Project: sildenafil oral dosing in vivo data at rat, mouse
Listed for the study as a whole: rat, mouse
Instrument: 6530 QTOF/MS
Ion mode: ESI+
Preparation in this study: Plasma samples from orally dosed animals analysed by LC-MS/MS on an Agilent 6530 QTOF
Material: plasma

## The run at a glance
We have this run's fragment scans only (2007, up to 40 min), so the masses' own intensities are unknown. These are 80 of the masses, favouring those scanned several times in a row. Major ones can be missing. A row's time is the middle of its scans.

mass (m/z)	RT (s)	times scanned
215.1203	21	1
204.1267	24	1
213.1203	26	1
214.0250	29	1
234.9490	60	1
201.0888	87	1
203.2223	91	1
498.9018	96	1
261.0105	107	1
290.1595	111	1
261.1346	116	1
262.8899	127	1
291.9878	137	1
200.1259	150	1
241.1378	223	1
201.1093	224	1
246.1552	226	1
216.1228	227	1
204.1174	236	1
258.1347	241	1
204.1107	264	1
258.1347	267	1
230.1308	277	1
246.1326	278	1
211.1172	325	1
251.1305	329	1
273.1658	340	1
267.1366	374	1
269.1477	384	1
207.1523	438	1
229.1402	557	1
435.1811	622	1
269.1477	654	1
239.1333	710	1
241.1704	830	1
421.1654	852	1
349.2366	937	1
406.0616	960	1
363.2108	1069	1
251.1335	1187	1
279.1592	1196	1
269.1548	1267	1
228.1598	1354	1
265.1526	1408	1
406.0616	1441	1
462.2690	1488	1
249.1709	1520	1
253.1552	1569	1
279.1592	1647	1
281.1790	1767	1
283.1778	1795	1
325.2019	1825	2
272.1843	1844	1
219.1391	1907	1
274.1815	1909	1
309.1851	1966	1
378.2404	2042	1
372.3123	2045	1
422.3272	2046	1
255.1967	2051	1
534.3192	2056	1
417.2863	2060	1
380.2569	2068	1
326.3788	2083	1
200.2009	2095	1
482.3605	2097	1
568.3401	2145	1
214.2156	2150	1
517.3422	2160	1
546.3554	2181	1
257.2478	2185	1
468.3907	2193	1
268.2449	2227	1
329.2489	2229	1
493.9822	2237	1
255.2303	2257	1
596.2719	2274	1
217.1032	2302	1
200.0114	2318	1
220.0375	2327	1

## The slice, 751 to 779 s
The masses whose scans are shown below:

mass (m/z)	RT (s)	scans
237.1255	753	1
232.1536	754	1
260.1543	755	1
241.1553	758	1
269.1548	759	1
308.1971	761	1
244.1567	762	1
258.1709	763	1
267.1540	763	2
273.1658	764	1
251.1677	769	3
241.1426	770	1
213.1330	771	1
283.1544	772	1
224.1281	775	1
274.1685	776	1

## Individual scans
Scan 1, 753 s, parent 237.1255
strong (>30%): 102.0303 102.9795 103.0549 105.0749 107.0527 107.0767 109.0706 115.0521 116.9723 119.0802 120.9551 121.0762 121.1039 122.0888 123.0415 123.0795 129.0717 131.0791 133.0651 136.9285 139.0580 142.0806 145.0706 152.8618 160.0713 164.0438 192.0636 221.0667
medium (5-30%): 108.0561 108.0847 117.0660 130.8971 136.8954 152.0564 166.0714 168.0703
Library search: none. Formula: undetermined. By mass alone: 121.0762 C7H9N2+, 117.0660 C4H9N2O2+, 103.0549 C8H7+.

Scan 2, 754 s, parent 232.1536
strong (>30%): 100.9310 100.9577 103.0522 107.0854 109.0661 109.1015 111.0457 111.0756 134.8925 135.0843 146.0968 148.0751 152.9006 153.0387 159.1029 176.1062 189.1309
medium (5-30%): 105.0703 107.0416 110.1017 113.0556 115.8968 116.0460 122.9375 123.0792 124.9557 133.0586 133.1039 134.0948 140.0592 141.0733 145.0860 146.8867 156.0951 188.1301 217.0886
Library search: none. Formula: undetermined. By mass alone: 145.0860 C7H13O3+, 109.1015 C8H13+.

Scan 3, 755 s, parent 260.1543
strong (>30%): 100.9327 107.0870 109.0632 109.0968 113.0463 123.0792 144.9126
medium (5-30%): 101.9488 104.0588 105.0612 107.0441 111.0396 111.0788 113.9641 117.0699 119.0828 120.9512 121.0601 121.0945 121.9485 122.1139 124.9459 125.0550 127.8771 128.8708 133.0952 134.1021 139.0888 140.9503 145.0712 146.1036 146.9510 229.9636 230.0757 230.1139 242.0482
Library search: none. Formula: undetermined.

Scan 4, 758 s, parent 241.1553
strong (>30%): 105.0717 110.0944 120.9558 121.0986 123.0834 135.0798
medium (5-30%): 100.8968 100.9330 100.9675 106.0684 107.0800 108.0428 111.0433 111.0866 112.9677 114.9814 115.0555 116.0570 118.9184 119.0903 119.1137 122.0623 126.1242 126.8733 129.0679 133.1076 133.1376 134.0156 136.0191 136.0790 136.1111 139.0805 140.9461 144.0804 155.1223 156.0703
Best ion formula, uncertain: C12H21N2O3+. This scan alone may not settle the call. Much of the strong signal is not assigned to this ion.

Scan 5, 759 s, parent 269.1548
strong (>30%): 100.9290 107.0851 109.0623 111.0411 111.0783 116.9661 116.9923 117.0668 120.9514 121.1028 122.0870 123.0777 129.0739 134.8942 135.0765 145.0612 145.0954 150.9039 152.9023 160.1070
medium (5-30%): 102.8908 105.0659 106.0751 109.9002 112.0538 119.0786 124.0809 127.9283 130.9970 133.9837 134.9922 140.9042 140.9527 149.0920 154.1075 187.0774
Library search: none. Formula: undetermined. By mass alone: 149.0920 C5H13N2O3+, 107.0851 C8H11+, 105.0659 C3H9N2O2+.

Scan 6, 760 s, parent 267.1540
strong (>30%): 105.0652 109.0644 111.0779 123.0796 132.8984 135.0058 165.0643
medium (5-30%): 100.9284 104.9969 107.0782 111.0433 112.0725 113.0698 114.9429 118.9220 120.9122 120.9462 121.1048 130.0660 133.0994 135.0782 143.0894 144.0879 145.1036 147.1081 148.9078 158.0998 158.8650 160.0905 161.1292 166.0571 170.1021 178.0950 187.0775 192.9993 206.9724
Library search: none. Formula: undetermined. By mass alone: 105.0652 C3H9N2O2+.

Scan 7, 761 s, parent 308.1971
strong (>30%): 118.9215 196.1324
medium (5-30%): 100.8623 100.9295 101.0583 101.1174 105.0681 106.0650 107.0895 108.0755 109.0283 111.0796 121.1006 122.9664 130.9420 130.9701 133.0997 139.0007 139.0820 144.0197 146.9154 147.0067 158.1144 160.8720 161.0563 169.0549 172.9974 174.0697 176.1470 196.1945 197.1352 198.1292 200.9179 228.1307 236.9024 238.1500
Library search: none. Formula: undetermined. By mass alone: 121.1006 C9H13+, 106.0650 C7H8N+.

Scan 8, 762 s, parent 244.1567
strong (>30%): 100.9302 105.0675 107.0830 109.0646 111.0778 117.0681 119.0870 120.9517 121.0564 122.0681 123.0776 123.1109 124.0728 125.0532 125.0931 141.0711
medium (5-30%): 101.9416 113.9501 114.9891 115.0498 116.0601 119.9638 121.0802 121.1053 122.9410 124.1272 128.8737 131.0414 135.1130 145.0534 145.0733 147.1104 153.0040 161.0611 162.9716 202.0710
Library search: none. Formula: undetermined.

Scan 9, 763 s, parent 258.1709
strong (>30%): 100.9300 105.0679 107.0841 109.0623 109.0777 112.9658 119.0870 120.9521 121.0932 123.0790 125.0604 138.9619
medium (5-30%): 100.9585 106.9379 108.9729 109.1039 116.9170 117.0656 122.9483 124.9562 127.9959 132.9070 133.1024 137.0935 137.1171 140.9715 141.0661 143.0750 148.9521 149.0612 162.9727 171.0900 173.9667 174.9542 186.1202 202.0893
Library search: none. Formula: undetermined. By mass alone: 125.0604 C7H9O2+.

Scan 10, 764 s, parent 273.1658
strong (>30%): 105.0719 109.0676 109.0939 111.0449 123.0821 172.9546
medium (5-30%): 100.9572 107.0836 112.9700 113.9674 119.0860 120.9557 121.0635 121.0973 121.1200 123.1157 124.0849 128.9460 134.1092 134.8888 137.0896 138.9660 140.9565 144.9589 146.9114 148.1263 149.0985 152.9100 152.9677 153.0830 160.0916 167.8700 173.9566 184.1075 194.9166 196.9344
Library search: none. Formula: undetermined. By mass alone: 121.0973 C4H13N2O2+, 119.0860 C9H11+, 111.0449 C6H7O2+.

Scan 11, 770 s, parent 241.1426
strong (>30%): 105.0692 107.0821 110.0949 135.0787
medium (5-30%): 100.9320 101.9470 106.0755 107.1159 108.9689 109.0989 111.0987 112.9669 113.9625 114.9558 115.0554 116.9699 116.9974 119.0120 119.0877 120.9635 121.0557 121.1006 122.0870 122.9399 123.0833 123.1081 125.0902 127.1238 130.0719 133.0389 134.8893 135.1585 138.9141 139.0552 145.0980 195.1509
Best ion formula, uncertain: C13H21O4+. This spectrum alone may not be enough to confirm it. Much of the strong signal is not assigned to this ion.

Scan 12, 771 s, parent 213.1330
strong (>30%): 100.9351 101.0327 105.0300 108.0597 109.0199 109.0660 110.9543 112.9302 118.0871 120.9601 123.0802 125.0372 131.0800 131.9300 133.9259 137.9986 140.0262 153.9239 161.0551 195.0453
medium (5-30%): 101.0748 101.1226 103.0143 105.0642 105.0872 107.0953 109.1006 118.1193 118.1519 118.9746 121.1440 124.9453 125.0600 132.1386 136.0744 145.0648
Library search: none. Formula: undetermined. By mass alone: 118.0871 C5H12NO2+.

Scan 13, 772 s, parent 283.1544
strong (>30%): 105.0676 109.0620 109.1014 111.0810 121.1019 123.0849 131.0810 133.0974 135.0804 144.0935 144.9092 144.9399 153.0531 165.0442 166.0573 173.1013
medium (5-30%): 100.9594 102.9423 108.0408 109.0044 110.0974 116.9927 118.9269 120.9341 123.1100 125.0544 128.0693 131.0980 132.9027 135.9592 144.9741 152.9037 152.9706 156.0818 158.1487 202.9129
C15H23O5+; most likely C15H22O5 as [M+H]+. No structure assigned. Much of the strong signal is not assigned to this ion.

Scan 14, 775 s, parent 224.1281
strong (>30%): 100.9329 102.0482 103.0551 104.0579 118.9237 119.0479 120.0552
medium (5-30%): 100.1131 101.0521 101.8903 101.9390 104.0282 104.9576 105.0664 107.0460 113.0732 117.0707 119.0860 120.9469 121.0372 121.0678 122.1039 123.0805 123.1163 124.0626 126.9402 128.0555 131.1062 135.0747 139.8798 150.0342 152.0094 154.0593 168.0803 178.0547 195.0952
Composition C12H18NO3+; not identified further. Much of the strong signal is not assigned to this ion.

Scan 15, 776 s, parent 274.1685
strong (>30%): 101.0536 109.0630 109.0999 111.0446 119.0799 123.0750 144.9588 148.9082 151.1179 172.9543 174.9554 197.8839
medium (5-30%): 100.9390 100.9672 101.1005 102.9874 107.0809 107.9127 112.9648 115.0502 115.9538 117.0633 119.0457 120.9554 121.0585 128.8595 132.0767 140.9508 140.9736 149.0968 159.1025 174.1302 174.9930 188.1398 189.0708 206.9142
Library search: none. Formula: undetermined.

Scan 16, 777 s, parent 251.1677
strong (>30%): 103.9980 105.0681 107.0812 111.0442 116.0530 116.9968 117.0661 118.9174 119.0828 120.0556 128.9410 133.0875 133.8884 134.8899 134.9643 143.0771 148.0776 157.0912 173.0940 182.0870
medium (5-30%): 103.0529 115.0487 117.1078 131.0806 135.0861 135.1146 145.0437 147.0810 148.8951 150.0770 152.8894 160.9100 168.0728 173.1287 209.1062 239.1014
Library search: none. Formula: undetermined.

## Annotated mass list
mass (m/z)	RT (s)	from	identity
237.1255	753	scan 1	not assigned
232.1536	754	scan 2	not assigned
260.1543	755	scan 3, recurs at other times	not assigned (perhaps background, or a peak's tail)
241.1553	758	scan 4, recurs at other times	tentatively C12H21N2O3+ (the spectrum may be mixed) (perhaps background, or a peak's tail)
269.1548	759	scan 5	not assigned
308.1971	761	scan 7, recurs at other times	not assigned (perhaps background, or a peak's tail)
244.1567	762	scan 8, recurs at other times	not assigned (perhaps background, or a peak's tail)
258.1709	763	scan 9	not assigned
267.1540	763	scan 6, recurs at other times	not assigned (perhaps background, or a peak's tail)
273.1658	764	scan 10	not assigned
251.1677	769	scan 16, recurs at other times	not assigned (perhaps background, or a peak's tail)
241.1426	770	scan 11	tentatively C13H21O4+ (the spectrum may be mixed)
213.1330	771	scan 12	not assigned
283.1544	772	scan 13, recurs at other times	probably C15H22O5 [M+H]+ (the spectrum may be mixed) (perhaps background, or a peak's tail)
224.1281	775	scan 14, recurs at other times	probably C12H18NO3+ (the spectrum may be mixed) (perhaps background, or a peak's tail)
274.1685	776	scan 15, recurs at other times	not assigned (perhaps background, or a peak's tail)